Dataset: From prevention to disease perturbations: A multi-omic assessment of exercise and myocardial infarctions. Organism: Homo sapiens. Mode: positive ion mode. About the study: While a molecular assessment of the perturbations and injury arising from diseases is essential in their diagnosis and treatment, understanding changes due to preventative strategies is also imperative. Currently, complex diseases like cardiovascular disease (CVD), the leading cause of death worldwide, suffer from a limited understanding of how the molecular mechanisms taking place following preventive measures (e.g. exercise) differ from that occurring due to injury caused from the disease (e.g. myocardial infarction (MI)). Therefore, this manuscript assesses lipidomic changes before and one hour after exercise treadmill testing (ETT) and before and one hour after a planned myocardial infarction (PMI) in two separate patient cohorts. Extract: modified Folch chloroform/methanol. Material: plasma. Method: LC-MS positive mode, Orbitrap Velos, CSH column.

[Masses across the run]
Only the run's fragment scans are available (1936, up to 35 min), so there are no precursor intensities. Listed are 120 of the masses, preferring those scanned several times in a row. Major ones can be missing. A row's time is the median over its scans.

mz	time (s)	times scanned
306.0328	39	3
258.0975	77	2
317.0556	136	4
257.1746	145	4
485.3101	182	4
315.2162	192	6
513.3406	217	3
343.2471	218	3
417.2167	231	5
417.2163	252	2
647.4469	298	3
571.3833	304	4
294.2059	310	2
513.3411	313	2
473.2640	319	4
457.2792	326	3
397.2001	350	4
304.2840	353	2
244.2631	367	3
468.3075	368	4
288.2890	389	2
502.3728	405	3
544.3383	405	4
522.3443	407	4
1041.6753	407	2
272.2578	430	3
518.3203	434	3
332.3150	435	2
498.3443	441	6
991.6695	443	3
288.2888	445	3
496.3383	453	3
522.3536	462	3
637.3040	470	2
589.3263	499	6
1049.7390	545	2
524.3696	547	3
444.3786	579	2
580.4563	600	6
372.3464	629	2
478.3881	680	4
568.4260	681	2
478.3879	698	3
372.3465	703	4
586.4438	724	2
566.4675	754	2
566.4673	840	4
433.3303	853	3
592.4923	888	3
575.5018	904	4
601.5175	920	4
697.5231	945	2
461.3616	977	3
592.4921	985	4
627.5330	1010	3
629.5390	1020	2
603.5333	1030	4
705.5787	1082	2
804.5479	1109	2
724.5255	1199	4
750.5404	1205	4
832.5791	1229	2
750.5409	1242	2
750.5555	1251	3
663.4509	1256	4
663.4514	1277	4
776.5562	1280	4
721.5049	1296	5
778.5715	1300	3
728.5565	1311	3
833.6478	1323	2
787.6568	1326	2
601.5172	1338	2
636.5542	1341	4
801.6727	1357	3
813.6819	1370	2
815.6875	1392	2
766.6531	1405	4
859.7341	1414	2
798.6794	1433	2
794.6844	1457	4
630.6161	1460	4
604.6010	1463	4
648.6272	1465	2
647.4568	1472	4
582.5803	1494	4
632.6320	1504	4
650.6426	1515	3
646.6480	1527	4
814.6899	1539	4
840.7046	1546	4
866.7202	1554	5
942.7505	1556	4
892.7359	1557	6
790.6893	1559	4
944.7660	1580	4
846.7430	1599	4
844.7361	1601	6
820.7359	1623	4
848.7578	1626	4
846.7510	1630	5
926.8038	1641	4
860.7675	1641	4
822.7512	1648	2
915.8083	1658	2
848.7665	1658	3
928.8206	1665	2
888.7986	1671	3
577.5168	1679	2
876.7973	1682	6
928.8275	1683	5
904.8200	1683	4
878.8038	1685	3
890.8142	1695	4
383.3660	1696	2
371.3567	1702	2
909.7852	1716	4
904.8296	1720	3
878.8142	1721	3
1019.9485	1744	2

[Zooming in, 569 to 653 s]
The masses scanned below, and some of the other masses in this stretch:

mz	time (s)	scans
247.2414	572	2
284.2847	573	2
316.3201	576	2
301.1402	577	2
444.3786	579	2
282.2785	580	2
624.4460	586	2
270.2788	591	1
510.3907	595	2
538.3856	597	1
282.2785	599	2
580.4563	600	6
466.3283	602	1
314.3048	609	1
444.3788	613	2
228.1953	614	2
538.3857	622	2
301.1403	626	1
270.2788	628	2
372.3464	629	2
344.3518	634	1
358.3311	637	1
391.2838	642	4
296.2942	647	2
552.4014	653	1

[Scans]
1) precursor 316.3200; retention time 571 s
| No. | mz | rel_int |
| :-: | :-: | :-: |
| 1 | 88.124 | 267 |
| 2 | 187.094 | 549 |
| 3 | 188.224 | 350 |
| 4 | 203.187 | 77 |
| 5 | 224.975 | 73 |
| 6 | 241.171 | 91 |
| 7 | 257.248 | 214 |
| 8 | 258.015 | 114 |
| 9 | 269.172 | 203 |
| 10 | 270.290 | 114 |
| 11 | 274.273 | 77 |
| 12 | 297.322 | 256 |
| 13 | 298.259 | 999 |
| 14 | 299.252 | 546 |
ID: Best ion formula, uncertain: C19H42NO2+.

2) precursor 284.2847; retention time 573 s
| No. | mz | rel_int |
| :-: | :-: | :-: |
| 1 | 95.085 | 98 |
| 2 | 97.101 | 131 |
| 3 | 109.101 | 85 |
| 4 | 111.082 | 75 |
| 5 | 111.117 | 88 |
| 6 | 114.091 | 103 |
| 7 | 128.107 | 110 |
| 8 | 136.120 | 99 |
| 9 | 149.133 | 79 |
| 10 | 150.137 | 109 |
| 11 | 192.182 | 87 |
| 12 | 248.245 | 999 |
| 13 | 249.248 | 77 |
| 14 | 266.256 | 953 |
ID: No formula scored well. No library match.

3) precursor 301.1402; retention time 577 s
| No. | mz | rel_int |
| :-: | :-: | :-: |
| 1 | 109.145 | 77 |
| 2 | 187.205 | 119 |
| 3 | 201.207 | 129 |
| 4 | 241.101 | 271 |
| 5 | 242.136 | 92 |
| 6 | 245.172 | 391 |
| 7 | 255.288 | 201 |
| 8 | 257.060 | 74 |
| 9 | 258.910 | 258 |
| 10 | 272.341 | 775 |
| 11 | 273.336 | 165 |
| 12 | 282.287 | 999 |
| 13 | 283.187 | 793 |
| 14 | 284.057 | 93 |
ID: The ion is C16H22NaO4+. This ion alone may not settle the call.

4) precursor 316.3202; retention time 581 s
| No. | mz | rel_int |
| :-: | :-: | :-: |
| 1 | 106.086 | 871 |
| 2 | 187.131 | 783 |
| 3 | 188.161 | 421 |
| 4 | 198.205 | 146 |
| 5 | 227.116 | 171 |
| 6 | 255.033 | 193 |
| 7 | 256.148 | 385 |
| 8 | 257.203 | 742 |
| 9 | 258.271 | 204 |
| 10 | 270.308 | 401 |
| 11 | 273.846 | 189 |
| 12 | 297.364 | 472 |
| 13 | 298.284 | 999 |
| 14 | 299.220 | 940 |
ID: Best ion formula, uncertain: C19H42NO2+.

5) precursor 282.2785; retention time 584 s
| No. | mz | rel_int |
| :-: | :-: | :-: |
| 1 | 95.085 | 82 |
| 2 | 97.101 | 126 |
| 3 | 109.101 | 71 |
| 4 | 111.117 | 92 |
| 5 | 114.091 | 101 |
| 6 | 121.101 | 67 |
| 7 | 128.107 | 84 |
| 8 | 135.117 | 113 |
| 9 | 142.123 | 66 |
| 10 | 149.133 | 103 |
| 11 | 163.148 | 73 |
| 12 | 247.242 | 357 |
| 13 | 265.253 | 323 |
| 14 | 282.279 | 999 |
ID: Tentatively the lipid FA 18:1 amide (C18H35NO, [M+H]+).
Assigned peaks: m/z 95.085 C7H11+ | m/z 97.101 C7H13+ | m/z 109.101 C8H13+ | m/z 111.117 C8H15+ | m/z 114.091 C6H12NO+ | m/z 121.101 C9H13+ | m/z 128.107 C7H14NO+ | m/z 135.117 C10H15+ | m/z 142.123 C8H16NO+ | m/z 149.133 C11H17+ | m/z 247.242 C18H31+ loss of H2O + NH3 | m/z 265.253 C18H33O+ loss of NH3 | m/z 282.279 C18H36NO+ (precursor)

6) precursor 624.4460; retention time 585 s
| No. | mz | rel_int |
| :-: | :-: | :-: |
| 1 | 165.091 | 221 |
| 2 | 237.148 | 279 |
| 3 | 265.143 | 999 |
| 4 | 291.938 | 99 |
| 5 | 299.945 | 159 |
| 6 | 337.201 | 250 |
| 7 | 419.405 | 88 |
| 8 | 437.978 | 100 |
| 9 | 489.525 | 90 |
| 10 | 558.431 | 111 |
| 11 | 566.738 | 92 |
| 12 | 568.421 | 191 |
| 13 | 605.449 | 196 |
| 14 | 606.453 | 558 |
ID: Best ion formula, uncertain: C35H62NO8+. A better scan would help confirm this.
Assigned peaks: m/z 165.091 C10H13O2+ | m/z 237.148 C14H21O3+ | m/z 265.143 C15H21O4+ | m/z 337.201 C19H29O5+ | m/z 568.421 C32H58NO7+ loss of C3H4O

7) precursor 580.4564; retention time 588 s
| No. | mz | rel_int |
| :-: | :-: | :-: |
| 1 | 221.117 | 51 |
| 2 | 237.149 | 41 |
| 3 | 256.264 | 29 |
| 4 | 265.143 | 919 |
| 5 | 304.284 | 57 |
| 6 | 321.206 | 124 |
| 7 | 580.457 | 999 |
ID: Best ion formula, uncertain: C34H62NO6+. A better scan would help confirm this.
Assigned peaks: m/z 221.117 C13H17O3+ | m/z 237.149 C14H21O3+ | m/z 265.143 C15H21O4+ | m/z 304.284 C17H38NO3+ | m/z 321.206 C19H29O4+ | m/z 580.457 C34H62NO6+ (precursor)

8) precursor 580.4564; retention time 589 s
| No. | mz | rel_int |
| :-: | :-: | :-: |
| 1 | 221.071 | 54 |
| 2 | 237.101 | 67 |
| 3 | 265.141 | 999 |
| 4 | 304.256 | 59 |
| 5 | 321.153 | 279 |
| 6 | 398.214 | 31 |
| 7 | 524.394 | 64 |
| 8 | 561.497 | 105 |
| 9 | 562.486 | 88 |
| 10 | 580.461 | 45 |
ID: Best ion formula, uncertain: C34H62NO6+. A better scan would help confirm this.

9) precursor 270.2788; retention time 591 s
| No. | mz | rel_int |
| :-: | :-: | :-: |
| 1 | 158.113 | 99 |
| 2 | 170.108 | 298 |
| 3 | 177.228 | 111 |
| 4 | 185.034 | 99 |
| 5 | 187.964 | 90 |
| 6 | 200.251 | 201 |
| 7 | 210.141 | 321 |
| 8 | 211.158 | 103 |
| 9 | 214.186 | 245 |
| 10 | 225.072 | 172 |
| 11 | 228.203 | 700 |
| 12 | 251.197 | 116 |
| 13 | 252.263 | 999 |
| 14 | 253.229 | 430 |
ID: Best ion formula, uncertain: C17H36NO+. A better scan would help confirm this. Much of the strong signal is not assigned to this ion.

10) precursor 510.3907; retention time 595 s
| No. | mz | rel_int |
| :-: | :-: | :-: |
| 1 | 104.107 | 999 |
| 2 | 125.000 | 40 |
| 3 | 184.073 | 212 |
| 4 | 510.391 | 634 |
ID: Probably LPC O-18:0, C26H56NO6P, as [M+H]+.
Assigned peaks: m/z 104.107 C5H14NO+ | m/z 184.073 C5H15NO4P+ | m/z 510.391 C26H57NO6P+ (precursor)

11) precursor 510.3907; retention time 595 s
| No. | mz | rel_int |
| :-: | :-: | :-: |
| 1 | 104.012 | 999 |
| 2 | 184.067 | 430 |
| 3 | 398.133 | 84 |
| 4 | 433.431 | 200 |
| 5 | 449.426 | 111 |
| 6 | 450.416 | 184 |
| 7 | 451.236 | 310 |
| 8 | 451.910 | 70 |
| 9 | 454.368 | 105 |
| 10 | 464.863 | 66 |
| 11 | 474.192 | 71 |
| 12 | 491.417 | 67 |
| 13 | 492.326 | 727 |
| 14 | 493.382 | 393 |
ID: Best ion formula, uncertain: C26H57NO6P+. A better scan would help confirm this. Much of the strong signal is not assigned to this ion.

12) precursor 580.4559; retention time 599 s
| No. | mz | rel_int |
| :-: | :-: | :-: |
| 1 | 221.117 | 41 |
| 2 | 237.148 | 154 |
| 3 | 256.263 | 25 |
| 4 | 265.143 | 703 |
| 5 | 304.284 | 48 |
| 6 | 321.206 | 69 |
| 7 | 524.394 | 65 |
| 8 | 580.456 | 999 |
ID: Best ion formula, uncertain: C34H62NO6+. A better scan would help confirm this.
Assigned peaks: m/z 221.117 C13H17O3+ | m/z 237.148 C14H21O3+ | m/z 265.143 C15H21O4+ | m/z 304.284 C17H38NO3+ | m/z 321.206 C19H29O4+ | m/z 524.394 C30H54NO6+ loss of C4H8 | m/z 580.456 C34H62NO6+ (precursor)

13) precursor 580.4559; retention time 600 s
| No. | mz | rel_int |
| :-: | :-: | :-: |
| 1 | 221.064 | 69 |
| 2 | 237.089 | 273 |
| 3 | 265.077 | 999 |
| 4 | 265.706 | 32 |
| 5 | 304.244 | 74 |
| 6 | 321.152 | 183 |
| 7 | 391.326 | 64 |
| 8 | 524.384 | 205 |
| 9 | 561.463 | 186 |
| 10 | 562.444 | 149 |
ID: Best ion formula, uncertain: C34H62NO6+. A better scan would help confirm this. Much of the strong signal is not assigned to this ion.

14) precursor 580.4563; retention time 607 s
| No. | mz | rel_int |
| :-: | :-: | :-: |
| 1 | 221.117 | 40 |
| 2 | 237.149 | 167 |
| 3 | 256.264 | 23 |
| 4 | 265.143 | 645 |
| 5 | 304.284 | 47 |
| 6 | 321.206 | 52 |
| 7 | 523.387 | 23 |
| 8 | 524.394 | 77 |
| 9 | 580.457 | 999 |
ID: Best ion formula, uncertain: C34H62NO6+. A better scan would help confirm this.
Assigned peaks: m/z 221.117 C13H17O3+ | m/z 237.149 C14H21O3+ | m/z 265.143 C15H21O4+ | m/z 304.284 C17H38NO3+ | m/z 321.206 C19H29O4+ | m/z 524.394 C30H54NO6+ loss of C4H8 | m/z 580.457 C34H62NO6+ (precursor)

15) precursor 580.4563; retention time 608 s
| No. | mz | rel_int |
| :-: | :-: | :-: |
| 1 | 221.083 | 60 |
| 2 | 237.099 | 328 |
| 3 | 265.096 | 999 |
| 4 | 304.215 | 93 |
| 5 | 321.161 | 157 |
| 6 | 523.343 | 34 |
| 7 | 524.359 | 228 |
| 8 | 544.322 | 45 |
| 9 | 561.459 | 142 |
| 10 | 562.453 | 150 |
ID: Best ion formula, uncertain: C34H62NO6+. A better scan would help confirm this.

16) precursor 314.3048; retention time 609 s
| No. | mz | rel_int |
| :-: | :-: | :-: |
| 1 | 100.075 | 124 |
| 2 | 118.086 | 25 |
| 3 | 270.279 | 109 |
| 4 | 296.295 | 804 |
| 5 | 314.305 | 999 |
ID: C19H40NO2+; most likely C19H39NO2 as [M+H]+. No structure assigned.
Assigned peaks: m/z 100.075 C5H10NO+ | m/z 270.279 C17H36NO+ loss of C2H4O | m/z 296.295 C19H38NO+ loss of H2O | m/z 314.305 C19H40NO2+ (precursor)

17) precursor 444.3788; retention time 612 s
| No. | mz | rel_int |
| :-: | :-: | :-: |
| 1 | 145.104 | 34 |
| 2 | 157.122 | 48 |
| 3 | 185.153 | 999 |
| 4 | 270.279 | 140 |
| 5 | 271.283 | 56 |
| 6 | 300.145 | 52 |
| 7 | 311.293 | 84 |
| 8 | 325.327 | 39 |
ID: Candidate ion formulas, none certain: C24H50N3O4+, score 0.37. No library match.

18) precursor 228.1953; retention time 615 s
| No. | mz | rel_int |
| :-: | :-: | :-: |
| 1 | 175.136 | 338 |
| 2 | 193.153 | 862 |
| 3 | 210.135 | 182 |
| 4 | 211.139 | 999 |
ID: Best ion formula, uncertain: C13H26NO2+. A better scan would help confirm this. Much of the strong signal is not assigned to this ion.

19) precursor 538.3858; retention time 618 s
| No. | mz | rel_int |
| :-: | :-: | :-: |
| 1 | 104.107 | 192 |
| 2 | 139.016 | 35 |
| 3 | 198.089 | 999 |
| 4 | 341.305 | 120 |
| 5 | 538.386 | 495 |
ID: C27H57NO7P+; most likely C27H56NO7P as [M+H]+. No structure assigned. Class: Glycerophospholipids.
Structure candidates, most likely first: CCCCCCCCCCCCCCCCOCC(COP(=O)([O-])OCCC[N+](C)(C)C)OC(C)=O as [M+H]+ 0.07 | CCCCCCCCCCCCCCCCOCC(COP(=O)(OC)OCC[N+](C)(C)C)OC(C)=O as [M]+ 0.04 | CCCCCCCCCCCCCCCCCC(=O)OCC(O)COP(=O)([O-])OCCC[N+](C)(C)C as [M+H]+ 0.04 | other 0.85
Assigned peaks: m/z 104.107 C5H14NO+ | m/z 198.089 C6H17NO4P+ | m/z 341.305 C21H41O3+ | m/z 538.386 C27H57NO7P+ (precursor)

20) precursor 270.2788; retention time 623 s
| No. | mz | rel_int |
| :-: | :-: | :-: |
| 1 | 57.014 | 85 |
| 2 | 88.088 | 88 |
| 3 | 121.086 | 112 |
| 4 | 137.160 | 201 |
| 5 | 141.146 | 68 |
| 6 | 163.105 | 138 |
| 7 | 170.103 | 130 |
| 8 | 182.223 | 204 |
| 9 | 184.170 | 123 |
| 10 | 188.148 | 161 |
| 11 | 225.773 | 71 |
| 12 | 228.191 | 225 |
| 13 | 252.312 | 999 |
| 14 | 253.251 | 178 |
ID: No formula scored well. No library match.

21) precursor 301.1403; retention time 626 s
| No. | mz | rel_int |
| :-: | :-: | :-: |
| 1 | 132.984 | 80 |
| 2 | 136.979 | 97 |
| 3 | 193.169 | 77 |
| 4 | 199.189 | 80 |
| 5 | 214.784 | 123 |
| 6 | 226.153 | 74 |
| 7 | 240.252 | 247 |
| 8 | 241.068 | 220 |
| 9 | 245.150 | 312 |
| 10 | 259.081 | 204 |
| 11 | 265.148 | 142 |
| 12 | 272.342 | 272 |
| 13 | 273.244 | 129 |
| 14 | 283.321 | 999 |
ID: Best ion formula, uncertain: C16H22NaO4+.

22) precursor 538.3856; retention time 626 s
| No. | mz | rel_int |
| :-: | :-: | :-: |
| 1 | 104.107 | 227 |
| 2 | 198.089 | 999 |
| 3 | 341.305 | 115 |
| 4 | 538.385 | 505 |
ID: C27H57NO7P+; most likely C27H56NO7P as [M+H]+. No structure assigned. Class: Glycerophospholipids.
Structure candidates, most likely first: CCCCCCCCCCCCCCCCOCC(COP(=O)([O-])OCCC[N+](C)(C)C)OC(C)=O as [M+H]+ 0.07 | CCCCCCCCCCCCCCCCOCC(COP(=O)(OC)OCC[N+](C)(C)C)OC(C)=O as [M]+ 0.04 | CCCCCCCCCCCCCCCCCC(=O)OCC(O)COP(=O)([O-])OCCC[N+](C)(C)C as [M+H]+ 0.04 | other 0.85
Assigned peaks: m/z 104.107 C5H14NO+ | m/z 198.089 C6H17NO4P+ | m/z 341.305 C21H41O3+ | m/z 538.385 C27H57NO7P+ (precursor)

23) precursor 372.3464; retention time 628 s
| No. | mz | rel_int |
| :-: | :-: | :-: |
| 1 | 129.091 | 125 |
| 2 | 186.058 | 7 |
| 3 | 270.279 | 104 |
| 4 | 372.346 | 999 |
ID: Best ion formula, uncertain: C22H46NO3+.
Assigned peaks: m/z 129.091 C7H13O2+ | m/z 270.279 C17H36NO+ | m/z 372.346 C22H46NO3+ (precursor)

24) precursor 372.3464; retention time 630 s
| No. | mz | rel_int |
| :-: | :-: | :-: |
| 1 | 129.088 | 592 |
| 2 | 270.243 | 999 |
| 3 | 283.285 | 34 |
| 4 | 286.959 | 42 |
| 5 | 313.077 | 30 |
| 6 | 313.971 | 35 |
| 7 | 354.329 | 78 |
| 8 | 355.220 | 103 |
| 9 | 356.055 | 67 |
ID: The ion is C22H46NO3+.
Assigned peaks: m/z 270.243 C16H32NO2+

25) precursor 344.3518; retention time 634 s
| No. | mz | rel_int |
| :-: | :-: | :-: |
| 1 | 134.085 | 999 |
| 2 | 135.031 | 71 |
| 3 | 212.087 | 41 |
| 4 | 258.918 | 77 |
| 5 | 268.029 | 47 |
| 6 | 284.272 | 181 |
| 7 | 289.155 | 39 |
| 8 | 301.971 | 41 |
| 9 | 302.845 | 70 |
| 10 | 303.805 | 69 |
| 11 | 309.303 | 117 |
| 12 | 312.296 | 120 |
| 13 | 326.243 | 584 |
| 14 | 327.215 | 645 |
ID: Best ion formula, uncertain: C21H46NO2+. A better scan would help confirm this. Much of the strong signal is not assigned to this ion.

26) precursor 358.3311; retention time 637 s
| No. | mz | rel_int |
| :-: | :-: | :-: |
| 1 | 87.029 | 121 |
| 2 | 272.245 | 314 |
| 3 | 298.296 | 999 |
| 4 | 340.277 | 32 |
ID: Best ion formula, uncertain: C21H44NO3+. A better scan would help confirm this. Much of the strong signal is not assigned to this ion.

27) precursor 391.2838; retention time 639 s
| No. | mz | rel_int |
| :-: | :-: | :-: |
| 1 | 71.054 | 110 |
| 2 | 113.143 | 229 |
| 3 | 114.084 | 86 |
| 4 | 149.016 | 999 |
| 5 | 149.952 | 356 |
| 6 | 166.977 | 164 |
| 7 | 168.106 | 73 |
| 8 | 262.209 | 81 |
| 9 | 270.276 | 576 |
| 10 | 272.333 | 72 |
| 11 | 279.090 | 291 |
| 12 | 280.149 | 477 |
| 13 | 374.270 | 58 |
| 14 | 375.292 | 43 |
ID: The ion is C24H39O4+. A better scan would help confirm this. Much of the strong signal is not assigned to this ion.

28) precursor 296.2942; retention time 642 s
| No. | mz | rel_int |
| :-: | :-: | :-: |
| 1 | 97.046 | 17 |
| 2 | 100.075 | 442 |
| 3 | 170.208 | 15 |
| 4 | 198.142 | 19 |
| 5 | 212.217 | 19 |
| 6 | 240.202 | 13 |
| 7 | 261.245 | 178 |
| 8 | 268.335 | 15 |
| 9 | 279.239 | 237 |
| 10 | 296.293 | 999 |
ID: Best ion formula, uncertain: C19H38NO+.
Assigned peaks: m/z 100.075 C5H10NO+ | m/z 296.293 C19H38NO+ (precursor)

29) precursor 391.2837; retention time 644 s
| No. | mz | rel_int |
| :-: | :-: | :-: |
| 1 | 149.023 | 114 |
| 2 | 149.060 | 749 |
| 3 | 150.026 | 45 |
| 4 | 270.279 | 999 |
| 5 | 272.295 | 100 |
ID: The ion is C24H39O4+. A better scan would help confirm this. Much of the strong signal is not assigned to this ion.

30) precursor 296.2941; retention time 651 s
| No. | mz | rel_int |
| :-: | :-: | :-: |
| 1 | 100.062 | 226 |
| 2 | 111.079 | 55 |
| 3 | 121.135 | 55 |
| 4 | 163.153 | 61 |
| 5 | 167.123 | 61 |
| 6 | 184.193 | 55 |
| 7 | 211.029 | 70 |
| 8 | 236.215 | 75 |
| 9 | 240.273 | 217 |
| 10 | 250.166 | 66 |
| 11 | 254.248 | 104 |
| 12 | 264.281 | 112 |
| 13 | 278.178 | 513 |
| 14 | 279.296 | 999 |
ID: Best ion formula, uncertain: C19H38NO+. A better scan would help confirm this. Much of the strong signal is not assigned to this ion.

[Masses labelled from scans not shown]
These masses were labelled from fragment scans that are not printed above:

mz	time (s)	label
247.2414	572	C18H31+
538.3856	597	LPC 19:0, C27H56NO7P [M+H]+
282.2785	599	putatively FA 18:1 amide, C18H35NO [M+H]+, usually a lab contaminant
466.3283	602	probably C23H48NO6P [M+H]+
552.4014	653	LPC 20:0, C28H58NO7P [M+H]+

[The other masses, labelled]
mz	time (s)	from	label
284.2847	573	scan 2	unlabelled
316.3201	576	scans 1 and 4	tentatively C19H42NO2+
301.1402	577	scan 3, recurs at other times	probably C16H22NaO4+ (perhaps background, or a peak's tail)
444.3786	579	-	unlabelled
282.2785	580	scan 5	tentatively FA 18:1 amide, C18H35NO [M+H]+, usually a lab contaminant
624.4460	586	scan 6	tentatively C35H62NO8+
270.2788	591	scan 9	tentatively C17H36NO+ (the spectrum may be mixed)
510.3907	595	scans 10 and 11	likely LPC O-18:0, C26H56NO6P [M+H]+
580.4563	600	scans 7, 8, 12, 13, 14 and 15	tentatively C34H62NO6+
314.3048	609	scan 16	probably C19H39NO2 [M+H]+
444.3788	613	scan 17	unlabelled
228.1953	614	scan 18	tentatively C13H26NO2+ (the spectrum may be mixed)
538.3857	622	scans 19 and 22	probably C27H56NO7P [M+H]+
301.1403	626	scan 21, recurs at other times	tentatively C16H22NaO4+ (perhaps background, or a peak's tail)
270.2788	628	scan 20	unlabelled
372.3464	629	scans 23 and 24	tentatively C22H46NO3+
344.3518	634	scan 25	tentatively C21H46NO2+ (the spectrum may be mixed)
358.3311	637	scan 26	tentatively C21H44NO3+ (the spectrum may be mixed)
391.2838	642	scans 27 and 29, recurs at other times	probably C24H39O4+ (the spectrum may be mixed) (perhaps background, or a peak's tail)
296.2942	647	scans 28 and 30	tentatively C19H38NO+